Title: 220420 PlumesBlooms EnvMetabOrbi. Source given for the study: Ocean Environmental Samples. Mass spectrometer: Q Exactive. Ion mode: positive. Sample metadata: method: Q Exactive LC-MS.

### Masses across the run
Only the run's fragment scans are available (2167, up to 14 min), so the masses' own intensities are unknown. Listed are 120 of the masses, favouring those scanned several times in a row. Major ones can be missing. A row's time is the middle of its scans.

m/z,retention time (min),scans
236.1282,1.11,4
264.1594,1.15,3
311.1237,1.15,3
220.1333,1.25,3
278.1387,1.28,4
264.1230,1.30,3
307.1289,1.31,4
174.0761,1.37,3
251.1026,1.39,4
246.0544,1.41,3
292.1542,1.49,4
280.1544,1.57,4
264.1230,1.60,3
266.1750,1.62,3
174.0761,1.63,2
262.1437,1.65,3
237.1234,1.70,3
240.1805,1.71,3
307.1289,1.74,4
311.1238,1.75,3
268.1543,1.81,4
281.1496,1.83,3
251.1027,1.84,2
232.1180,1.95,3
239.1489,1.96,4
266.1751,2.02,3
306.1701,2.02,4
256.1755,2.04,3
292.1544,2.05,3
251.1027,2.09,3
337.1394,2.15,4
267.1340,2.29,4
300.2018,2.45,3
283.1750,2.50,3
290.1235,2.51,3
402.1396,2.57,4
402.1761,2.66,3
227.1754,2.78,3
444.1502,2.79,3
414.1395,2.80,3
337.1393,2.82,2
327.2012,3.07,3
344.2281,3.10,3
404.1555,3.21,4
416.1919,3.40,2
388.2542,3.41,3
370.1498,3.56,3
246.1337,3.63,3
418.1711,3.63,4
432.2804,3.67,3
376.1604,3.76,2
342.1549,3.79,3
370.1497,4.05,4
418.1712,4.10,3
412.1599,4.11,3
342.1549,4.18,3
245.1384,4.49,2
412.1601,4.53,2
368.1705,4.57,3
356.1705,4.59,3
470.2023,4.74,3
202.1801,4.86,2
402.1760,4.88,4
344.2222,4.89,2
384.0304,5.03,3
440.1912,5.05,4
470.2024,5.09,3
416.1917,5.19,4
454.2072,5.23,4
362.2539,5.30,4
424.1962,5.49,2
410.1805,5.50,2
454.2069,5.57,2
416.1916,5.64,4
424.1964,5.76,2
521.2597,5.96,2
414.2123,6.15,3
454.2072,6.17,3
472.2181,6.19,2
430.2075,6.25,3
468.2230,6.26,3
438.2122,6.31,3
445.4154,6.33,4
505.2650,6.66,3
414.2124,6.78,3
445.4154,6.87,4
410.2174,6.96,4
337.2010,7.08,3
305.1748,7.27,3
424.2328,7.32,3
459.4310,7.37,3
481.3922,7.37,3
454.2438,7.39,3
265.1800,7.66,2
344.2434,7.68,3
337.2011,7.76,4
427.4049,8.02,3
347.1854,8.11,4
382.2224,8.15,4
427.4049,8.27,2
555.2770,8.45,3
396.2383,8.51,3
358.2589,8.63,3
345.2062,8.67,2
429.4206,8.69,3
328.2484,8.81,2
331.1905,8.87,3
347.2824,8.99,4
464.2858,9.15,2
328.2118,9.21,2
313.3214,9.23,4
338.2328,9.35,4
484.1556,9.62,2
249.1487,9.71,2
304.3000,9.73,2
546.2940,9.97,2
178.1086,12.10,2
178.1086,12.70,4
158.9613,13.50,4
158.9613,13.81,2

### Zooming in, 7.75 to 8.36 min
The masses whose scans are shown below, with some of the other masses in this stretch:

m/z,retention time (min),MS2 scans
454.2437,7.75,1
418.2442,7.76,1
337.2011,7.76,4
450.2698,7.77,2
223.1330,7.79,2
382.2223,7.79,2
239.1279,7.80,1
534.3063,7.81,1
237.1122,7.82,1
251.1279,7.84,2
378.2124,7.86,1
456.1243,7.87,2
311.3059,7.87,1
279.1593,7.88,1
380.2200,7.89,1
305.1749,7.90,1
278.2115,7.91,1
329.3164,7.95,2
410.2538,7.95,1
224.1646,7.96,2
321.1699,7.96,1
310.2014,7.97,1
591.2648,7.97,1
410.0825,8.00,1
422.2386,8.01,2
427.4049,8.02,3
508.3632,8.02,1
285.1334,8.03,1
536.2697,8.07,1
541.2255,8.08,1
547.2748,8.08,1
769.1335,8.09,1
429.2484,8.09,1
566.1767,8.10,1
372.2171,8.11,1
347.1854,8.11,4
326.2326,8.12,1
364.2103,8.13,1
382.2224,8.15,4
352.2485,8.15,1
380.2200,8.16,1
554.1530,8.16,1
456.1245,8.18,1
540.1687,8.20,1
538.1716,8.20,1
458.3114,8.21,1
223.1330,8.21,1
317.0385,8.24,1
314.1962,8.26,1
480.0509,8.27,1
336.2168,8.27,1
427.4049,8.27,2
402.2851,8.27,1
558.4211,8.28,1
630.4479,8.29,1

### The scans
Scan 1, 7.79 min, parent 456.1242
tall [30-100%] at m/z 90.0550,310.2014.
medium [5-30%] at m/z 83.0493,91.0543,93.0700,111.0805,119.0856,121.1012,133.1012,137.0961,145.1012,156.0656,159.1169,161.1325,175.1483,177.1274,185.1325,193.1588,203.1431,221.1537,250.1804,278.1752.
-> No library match. Formula: undetermined. Fragments with one fitting formula: 161.1325 C12H17+, 159.1169 C12H15+, 156.0656 C7H10NO3+, 145.1012 C11H13+, 137.0961 C9H13O+, 133.1012 C10H13+, 121.1012 C9H13+, 119.0856 C9H11+, 111.0805 C7H11O+, 93.0700 C7H9+, 91.0543 C7H7+, 90.0550 C3H8NO2+, 83.0493 C5H7O+.

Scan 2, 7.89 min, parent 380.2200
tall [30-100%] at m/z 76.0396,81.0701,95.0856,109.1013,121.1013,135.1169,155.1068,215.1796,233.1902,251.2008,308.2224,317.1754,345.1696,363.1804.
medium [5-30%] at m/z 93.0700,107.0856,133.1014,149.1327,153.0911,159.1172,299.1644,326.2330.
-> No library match. Formula: undetermined. Fragments with one fitting formula: 159.1172 C12H15+, 155.1068 C9H15O2+, 153.0911 C9H13O2+, 149.1327 C11H17+, 135.1169 C10H15+, 133.1014 C10H13+, 121.1013 C9H13+, 109.1013 C8H13+, 107.0856 C8H11+, 95.0856 C7H11+, 93.0700 C7H9+, 81.0701 C6H9+, 76.0396 C2H6NO2+.

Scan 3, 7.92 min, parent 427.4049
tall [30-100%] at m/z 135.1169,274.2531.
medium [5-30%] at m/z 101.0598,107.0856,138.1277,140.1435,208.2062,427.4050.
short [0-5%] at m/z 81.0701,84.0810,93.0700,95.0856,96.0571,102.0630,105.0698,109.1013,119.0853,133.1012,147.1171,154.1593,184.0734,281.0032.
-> C29H51N2+; most likely C29H50N2 as [M+H]+. No structure assigned. Confidence 0.77.
Fragment ions: m/z 84.0810 C5H10N+; m/z 93.0700 C7H9+; m/z 107.0856 C8H11+; m/z 109.1013 C8H13+; m/z 135.1169 C10H15+; m/z 138.1277 C9H16N+; m/z 140.1435 C9H18N+; m/z 154.1593 C10H20N+; m/z 208.2062 C14H26N+; m/z 274.2531 C19H32N+; m/z 427.4050 precursor

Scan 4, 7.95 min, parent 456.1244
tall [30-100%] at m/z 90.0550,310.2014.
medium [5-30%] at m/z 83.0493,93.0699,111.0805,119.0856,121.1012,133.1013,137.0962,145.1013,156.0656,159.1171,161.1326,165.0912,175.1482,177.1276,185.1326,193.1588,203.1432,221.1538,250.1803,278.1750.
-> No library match. Formula: undetermined. Fragments with one fitting formula: 165.0912 C10H13O2+, 161.1326 C12H17+, 159.1171 C12H15+, 156.0656 C7H10NO3+, 145.1013 C11H13+, 137.0962 C9H13O+, 133.1013 C10H13+, 121.1012 C9H13+, 119.0856 C9H11+, 111.0805 C7H11O+, 93.0699 C7H9+, 90.0550 C3H8NO2+, 83.0493 C5H7O+.

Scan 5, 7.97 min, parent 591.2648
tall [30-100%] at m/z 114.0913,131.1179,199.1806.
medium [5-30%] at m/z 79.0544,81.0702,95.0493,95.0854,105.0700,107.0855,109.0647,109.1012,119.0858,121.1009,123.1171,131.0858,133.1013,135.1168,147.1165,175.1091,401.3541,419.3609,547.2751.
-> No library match. Formula: undetermined. Neutral losses: CO2 to 547.2751. Fragments with one fitting formula: 147.1165 C11H15+, 135.1168 C10H15+, 133.1013 C10H13+, 131.1179 C6H15N2O+, 131.0858 C10H11+, 123.1171 C9H15+, 121.1009 C9H13+, 119.0858 C9H11+, 114.0913 C6H12NO+, 109.1012 C8H13+, 109.0647 C7H9O+, 107.0855 C8H11+, 105.0700 C8H9+, 95.0854 C7H11+, 95.0493 C6H7O+, 81.0702 C6H9+, 79.0544 C6H7+.

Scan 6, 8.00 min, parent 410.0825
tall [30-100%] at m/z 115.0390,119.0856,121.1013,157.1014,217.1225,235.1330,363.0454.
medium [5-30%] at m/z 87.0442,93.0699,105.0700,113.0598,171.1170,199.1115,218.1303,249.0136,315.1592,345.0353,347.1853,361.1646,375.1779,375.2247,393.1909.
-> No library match. Ranked ion formulas (unconfirmed): C19H21ClNO5S+, score 0.17. Fragments with one fitting formula: 171.1170 C13H15+, 157.1014 C12H13+, 121.1013 C9H13+, 119.0856 C9H11+, 115.0390 C5H7O3+, 113.0598 C6H9O2+, 105.0700 C8H9+, 93.0699 C7H9+, 87.0442 C4H7O2+.

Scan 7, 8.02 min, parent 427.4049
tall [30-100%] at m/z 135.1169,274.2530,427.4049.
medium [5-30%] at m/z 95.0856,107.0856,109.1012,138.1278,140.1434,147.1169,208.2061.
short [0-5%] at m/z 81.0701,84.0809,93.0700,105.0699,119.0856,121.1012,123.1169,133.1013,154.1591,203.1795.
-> C29H51N2+; most likely C29H50N2 as [M+H]+. No structure assigned. Confidence 0.78.
Fragment ions: m/z 84.0809 C5H10N+; m/z 93.0700 C7H9+; m/z 95.0856 C7H11+; m/z 107.0856 C8H11+; m/z 109.1012 C8H13+; m/z 119.0856 C9H11+; m/z 135.1169 C10H15+; m/z 138.1278 C9H16N+; m/z 140.1434 C9H18N+; m/z 147.1169 C11H15+; m/z 154.1591 C10H20N+; m/z 208.2061 C14H26N+; m/z 274.2530 C19H32N+; m/z 427.4049 precursor

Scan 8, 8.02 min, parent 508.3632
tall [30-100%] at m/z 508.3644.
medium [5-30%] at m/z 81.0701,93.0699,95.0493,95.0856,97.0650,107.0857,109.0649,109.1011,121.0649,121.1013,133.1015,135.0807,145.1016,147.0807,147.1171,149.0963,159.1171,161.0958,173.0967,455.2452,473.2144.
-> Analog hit: terpestacin | CC1=CCC2(C)C(=O)C(O)=C(C(C)CO)C2CC=C(C)C(O)CCC(C)=CCC1 | [M+NH4]+ | delta +88.0524 | +C4H8O2. Ion C29H50NO6+, neutral C29H46O6. The link is tentative.
Fragment ions: m/z 81.0701 C6H9+; m/z 93.0699 C7H9+; m/z 95.0493 C6H7O+; m/z 95.0856 C7H11+; m/z 97.0650 C6H9O+; m/z 107.0857 C8H11+; m/z 109.0649 C7H9O+; m/z 109.1011 C8H13+; m/z 121.0649 C8H9O+; m/z 121.1013 C9H13+; m/z 133.1015 C10H13+; m/z 135.0807 C9H11O+; m/z 145.1016 C11H13+; m/z 147.0807 C10H11O+; m/z 147.1171 C11H15+; m/z 149.0963 C10H13O+; m/z 159.1171 C12H15+; m/z 161.0958 C11H13O+; m/z 508.3644 precursor

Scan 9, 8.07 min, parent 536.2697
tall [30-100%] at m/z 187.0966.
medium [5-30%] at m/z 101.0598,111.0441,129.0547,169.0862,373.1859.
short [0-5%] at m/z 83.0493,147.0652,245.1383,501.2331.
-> C24H42NO12+; most likely C24H38O12 as [M+NH4]+. No structure assigned. Confidence 0.98. Likely class: Carboxylic acids and derivatives.
Fragment ions: m/z 101.0598 C5H9O2+; m/z 111.0441 C6H7O2+; m/z 129.0547 C6H9O3+; m/z 169.0862 C9H13O3+; m/z 187.0966 C9H15O4+; m/z 373.1859 C18H29O8+; m/z 501.2331 C24H37O11+ (loss of H2O + NH3)

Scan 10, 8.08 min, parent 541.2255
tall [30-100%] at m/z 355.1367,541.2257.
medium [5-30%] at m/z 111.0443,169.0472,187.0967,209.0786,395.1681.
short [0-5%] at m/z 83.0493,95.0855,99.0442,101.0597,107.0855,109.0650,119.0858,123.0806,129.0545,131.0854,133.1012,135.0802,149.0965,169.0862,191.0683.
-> Appears at about the same time as scan 9, and together they fit one molecule, C24H38O12, as [M+NH4]+ there and [M+Na]+ here. That would make the ion C24H38NaO12+.
Fragment ions: m/z 83.0493 C5H7O+; m/z 95.0855 C7H11+; m/z 101.0597 C5H9O2+; m/z 107.0855 C8H11+; m/z 109.0650 C7H9O+; m/z 111.0443 C6H7O2+; m/z 123.0806 C8H11O+; m/z 129.0545 C6H9O3+; m/z 169.0472 C6H10NaO4+; m/z 187.0967 C9H15O4+; m/z 209.0786 C9H14NaO4+; m/z 355.1367 C15H24NaO8+; m/z 395.1681 C18H28NaO8+; m/z 541.2257 precursor

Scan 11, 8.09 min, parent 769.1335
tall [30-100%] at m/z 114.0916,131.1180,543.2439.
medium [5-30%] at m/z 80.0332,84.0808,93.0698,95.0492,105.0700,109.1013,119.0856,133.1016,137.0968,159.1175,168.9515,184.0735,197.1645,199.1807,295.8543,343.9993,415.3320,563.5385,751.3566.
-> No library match. Formula: undetermined. Fragments with one fitting formula: 133.1016 C10H13+, 131.1180 C6H15N2O+, 119.0856 C9H11+, 114.0916 C6H12NO+, 109.1013 C8H13+, 105.0700 C8H9+, 95.0492 C6H7O+, 93.0698 C7H9+, 84.0808 C5H10N+.

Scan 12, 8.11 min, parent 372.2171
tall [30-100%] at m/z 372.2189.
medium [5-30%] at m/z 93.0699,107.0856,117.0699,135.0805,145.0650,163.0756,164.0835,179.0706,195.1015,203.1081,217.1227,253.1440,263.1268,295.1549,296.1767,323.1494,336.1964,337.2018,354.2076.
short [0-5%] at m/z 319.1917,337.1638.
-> Composition C22H30NO4+; not identified further. Confidence 0.97.
Fragment ions: m/z 93.0699 C7H9+; m/z 107.0856 C8H11+; m/z 117.0699 C9H9+; m/z 135.0805 C9H11O+; m/z 145.0650 C10H9O+; m/z 163.0756 C10H11O2+; m/z 164.0835 C10H12O2+•; m/z 179.0706 C10H11O3+; m/z 195.1015 C11H15O3+; m/z 217.1227 C14H17O2+; m/z 253.1440 C14H21O4+; m/z 296.1767 C20H24O2+•; m/z 336.1964 C22H26NO2+ (loss of 2 H2O); m/z 354.2076 C22H28NO3+ (loss of H2O); m/z 372.2189 precursor

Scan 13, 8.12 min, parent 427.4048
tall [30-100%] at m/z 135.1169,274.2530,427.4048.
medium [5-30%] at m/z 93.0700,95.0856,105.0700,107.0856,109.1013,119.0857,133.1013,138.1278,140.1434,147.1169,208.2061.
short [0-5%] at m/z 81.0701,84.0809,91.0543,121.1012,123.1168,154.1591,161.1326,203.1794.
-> C29H51N2+; most likely C29H50N2 as [M+H]+. No structure assigned. Confidence 0.78.
Fragment ions: m/z 81.0701 C6H9+; m/z 84.0809 C5H10N+; m/z 93.0700 C7H9+; m/z 95.0856 C7H11+; m/z 105.0700 C8H9+; m/z 107.0856 C8H11+; m/z 109.1013 C8H13+; m/z 119.0857 C9H11+; m/z 133.1013 C10H13+; m/z 135.1169 C10H15+; m/z 138.1278 C9H16N+; m/z 140.1434 C9H18N+; m/z 147.1169 C11H15+; m/z 154.1591 C10H20N+; m/z 203.1794 C15H23+; m/z 208.2061 C14H26N+; m/z 274.2530 C19H32N+; m/z 427.4048 precursor

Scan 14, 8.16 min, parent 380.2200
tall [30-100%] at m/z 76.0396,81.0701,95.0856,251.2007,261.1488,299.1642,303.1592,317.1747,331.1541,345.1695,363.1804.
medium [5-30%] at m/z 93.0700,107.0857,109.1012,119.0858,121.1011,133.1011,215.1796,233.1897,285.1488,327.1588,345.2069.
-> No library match. Formula: undetermined. Fragments with one fitting formula: 133.1011 C10H13+, 121.1011 C9H13+, 119.0858 C9H11+, 109.1012 C8H13+, 107.0857 C8H11+, 95.0856 C7H11+, 93.0700 C7H9+, 81.0701 C6H9+, 76.0396 C2H6NO2+.

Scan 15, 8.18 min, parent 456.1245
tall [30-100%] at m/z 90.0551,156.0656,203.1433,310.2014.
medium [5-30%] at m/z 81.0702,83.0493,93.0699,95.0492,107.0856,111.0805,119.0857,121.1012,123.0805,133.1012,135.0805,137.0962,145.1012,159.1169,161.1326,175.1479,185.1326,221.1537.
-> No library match. Formula: undetermined. Fragments with one fitting formula: 161.1326 C12H17+, 159.1169 C12H15+, 156.0656 C7H10NO3+, 145.1012 C11H13+, 137.0962 C9H13O+, 135.0805 C9H11O+, 133.1012 C10H13+, 123.0805 C8H11O+, 121.1012 C9H13+, 119.0857 C9H11+, 111.0805 C7H11O+, 107.0856 C8H11+, 95.0492 C6H7O+, 93.0699 C7H9+, 90.0551 C3H8NO2+, 83.0493 C5H7O+, 81.0702 C6H9+.

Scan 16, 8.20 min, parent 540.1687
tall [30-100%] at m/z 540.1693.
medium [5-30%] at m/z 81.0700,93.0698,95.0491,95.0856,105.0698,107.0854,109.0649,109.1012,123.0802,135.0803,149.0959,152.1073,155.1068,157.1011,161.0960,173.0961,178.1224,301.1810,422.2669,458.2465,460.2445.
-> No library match. Formula: undetermined. Fragments with one fitting formula: 157.1011 C12H13+, 155.1068 C9H15O2+, 152.1073 C9H14NO+, 149.0959 C10H13O+, 135.0803 C9H11O+, 123.0802 C8H11O+, 109.1012 C8H13+, 109.0649 C7H9O+, 107.0854 C8H11+, 105.0698 C8H9+, 95.0856 C7H11+, 95.0491 C6H7O+, 93.0698 C7H9+, 81.0700 C6H9+.

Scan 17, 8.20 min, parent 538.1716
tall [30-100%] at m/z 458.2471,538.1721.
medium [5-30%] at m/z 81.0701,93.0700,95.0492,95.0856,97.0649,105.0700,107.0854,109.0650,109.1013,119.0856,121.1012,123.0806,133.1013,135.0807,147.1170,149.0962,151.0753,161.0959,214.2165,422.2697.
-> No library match. Formula: undetermined. Fragments with one fitting formula: 161.0959 C11H13O+, 149.0962 C10H13O+, 147.1170 C11H15+, 135.0807 C9H11O+, 133.1013 C10H13+, 123.0806 C8H11O+, 121.1012 C9H13+, 119.0856 C9H11+, 109.1013 C8H13+, 109.0650 C7H9O+, 107.0854 C8H11+, 105.0700 C8H9+, 97.0649 C6H9O+, 95.0856 C7H11+, 95.0492 C6H7O+, 93.0700 C7H9+, 81.0701 C6H9+.

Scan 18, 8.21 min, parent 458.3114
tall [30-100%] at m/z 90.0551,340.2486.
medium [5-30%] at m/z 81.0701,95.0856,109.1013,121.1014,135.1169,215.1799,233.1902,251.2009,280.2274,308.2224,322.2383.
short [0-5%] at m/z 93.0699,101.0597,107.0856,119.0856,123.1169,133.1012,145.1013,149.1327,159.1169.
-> Composition C24H44NO7+; not identified further. Confidence 0.97. Likely class: Carboxylic acids and derivatives.
Fragment ions: m/z 81.0701 C6H9+; m/z 90.0551 C3H8NO2+; m/z 93.0699 C7H9+; m/z 95.0856 C7H11+; m/z 107.0856 C8H11+; m/z 109.1013 C8H13+; m/z 121.1014 C9H13+; m/z 123.1169 C9H15+; m/z 133.1012 C10H13+; m/z 135.1169 C10H15+; m/z 149.1327 C11H17+; m/z 215.1799 C16H23+; m/z 233.1902 C16H25O+; m/z 251.2009 C16H27O2+; m/z 280.2274 C17H30NO2+; m/z 308.2224 C18H30NO3+; m/z 322.2383 C19H32NO3+; m/z 340.2486 C19H34NO4+

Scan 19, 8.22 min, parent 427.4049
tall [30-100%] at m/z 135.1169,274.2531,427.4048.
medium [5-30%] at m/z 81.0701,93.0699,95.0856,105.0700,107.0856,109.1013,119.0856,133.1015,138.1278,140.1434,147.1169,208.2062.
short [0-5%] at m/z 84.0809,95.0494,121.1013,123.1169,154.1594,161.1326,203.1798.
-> C29H51N2+; most likely C29H50N2 as [M+H]+. No structure assigned. Confidence 0.78.
Fragment ions: m/z 81.0701 C6H9+; m/z 84.0809 C5H10N+; m/z 93.0699 C7H9+; m/z 95.0856 C7H11+; m/z 105.0700 C8H9+; m/z 107.0856 C8H11+; m/z 109.1013 C8H13+; m/z 119.0856 C9H11+; m/z 121.1013 C9H13+; m/z 123.1169 C9H15+; m/z 133.1015 C10H13+; m/z 135.1169 C10H15+; m/z 138.1278 C9H16N+; m/z 140.1434 C9H18N+; m/z 147.1169 C11H15+; m/z 154.1594 C10H20N+; m/z 203.1798 C15H23+; m/z 208.2062 C14H26N+; m/z 274.2531 C19H32N+; m/z 427.4048 precursor

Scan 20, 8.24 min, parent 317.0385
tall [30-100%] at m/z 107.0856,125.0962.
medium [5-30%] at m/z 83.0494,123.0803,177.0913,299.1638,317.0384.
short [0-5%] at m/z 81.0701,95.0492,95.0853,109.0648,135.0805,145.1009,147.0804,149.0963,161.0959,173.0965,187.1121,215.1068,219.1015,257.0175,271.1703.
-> C13H18BrO4+; most likely C13H17BrO4 as [M+H]+. No structure assigned. Confidence 0.74.
Candidates for C13H17BrO4 [M+H]+, with the chance of each: COC(=O)C(O)=C1C(=O)C2(C)CCC1C2(C)CBr (38%); COC(=O)C(=O)C1C(=O)C2(C)CCC1C2(C)CBr (16%); something else (46%)
Fragment ions: m/z 81.0701 C6H9+; m/z 83.0494 C5H7O+; m/z 95.0492 C6H7O+; m/z 107.0856 C8H11+; m/z 109.0648 C7H9O+; m/z 123.0803 C8H11O+; m/z 125.0962 C8H13O+; m/z 135.0805 C9H11O+; m/z 149.0963 C10H13O+; m/z 161.0959 C11H13O+; m/z 177.0913 C11H13O2+; m/z 187.1121 C13H15O+; m/z 317.0384 precursor

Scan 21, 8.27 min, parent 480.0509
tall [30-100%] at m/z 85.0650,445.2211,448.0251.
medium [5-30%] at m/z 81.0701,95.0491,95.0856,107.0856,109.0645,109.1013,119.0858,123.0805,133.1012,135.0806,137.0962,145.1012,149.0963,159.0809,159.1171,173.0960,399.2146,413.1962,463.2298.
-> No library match. Formula: undetermined. Neutral losses: CH4O to 448.0251. Fragments with one fitting formula: 159.1171 C12H15+, 149.0963 C10H13O+, 145.1012 C11H13+, 137.0962 C9H13O+, 135.0806 C9H11O+, 133.1012 C10H13+, 123.0805 C8H11O+, 119.0858 C9H11+, 109.1013 C8H13+, 109.0645 C7H9O+, 107.0856 C8H11+, 95.0856 C7H11+, 95.0491 C6H7O+, 85.0650 C5H9O+, 81.0701 C6H9+.

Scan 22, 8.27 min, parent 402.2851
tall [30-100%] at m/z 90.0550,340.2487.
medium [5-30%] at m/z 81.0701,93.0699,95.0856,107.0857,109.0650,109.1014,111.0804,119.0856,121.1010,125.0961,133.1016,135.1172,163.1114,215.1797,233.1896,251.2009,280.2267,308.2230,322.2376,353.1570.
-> C21H40NO6+; most likely C21H39NO6 as [M+H]+. No structure assigned. Confidence 0.91. Likely class: Carboxylic acids and derivatives.
Fragment ions: m/z 81.0701 C6H9+; m/z 90.0550 C3H8NO2+; m/z 93.0699 C7H9+; m/z 95.0856 C7H11+; m/z 107.0857 C8H11+; m/z 109.0650 C7H9O+; m/z 109.1014 C8H13+; m/z 111.0804 C7H11O+; m/z 119.0856 C9H11+; m/z 121.1010 C9H13+; m/z 125.0961 C8H13O+; m/z 133.1016 C10H13+; m/z 135.1172 C10H15+; m/z 163.1114 C11H15O+; m/z 215.1797 C16H23+; m/z 251.2009 C16H27O2+; m/z 280.2267 C17H30NO2+; m/z 308.2230 C18H30NO3+; m/z 322.2376 C19H32NO3+; m/z 340.2487 C19H34NO4+ (loss of C2H6O2)

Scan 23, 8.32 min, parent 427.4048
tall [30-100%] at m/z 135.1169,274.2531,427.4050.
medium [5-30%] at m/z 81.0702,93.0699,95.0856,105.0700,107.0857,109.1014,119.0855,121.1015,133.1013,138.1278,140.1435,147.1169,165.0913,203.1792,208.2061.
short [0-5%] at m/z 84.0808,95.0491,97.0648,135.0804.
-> C29H51N2+; most likely C29H50N2 as [M+H]+. No structure assigned. Confidence 0.77.
Fragment ions: m/z 81.0702 C6H9+; m/z 84.0808 C5H10N+; m/z 93.0699 C7H9+; m/z 95.0856 C7H11+; m/z 105.0700 C8H9+; m/z 107.0857 C8H11+; m/z 109.1014 C8H13+; m/z 119.0855 C9H11+; m/z 121.1015 C9H13+; m/z 133.1013 C10H13+; m/z 135.1169 C10H15+; m/z 138.1278 C9H16N+; m/z 140.1435 C9H18N+; m/z 147.1169 C11H15+; m/z 203.1792 C15H23+; m/z 208.2061 C14H26N+; m/z 274.2531 C19H32N+; m/z 427.4050 precursor

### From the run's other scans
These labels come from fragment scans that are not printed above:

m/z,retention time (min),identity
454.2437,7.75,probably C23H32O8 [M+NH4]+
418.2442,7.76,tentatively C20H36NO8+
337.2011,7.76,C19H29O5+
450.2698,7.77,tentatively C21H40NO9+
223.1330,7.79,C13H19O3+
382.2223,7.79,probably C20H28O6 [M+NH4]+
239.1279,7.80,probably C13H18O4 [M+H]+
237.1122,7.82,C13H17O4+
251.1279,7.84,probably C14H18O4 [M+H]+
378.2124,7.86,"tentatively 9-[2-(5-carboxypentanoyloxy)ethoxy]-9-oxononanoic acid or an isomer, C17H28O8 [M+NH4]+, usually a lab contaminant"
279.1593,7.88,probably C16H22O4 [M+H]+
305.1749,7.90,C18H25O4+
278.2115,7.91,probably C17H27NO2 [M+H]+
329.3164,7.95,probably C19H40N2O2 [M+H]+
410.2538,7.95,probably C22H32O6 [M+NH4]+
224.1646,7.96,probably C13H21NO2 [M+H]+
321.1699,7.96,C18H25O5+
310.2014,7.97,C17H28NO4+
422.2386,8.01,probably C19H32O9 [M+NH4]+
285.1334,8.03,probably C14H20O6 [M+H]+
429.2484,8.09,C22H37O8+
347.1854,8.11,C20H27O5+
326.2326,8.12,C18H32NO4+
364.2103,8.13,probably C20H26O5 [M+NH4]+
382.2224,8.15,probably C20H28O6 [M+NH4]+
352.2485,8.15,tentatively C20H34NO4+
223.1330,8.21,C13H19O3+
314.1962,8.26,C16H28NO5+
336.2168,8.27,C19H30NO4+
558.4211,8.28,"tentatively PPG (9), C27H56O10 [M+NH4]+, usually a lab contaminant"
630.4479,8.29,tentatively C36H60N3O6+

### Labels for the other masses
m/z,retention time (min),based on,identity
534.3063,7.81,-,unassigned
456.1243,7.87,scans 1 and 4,unassigned
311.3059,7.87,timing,probably [M+H-H2O]+ of the molecule that gives 329.3164 (C19H40N2O2)
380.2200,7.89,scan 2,unassigned
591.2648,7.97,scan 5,unassigned
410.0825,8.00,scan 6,unassigned
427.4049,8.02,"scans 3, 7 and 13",probably C29H50N2 [M+H]+
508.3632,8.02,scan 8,probably C29H46O6 [M+NH4]+
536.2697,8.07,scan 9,probably C24H38O12 [M+NH4]+
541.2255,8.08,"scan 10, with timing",probably [M+Na]+ of the molecule that gives 536.2697 (C24H38O12)
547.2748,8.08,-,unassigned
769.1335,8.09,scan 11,unassigned
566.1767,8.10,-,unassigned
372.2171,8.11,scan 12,C22H30NO4+
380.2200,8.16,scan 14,unassigned
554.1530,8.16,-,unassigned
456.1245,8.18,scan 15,unassigned
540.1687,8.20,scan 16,unassigned
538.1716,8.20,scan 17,unassigned
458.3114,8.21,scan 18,C24H44NO7+
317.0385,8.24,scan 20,probably C13H17BrO4 [M+H]+
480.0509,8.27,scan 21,unassigned
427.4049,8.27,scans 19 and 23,probably C29H50N2 [M+H]+
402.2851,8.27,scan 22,probably C21H39NO6 [M+H]+

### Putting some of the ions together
- At 7.95 min, 2 masses probably come from one molecule, C19H40N2O2: 329.3164 [M+H]+ and 311.3059 [M+H-H2O]+.
- At 8.07 min, 2 masses probably come from one molecule, C24H38O12: 536.2697 [M+NH4]+ and 541.2255 [M+Na]+.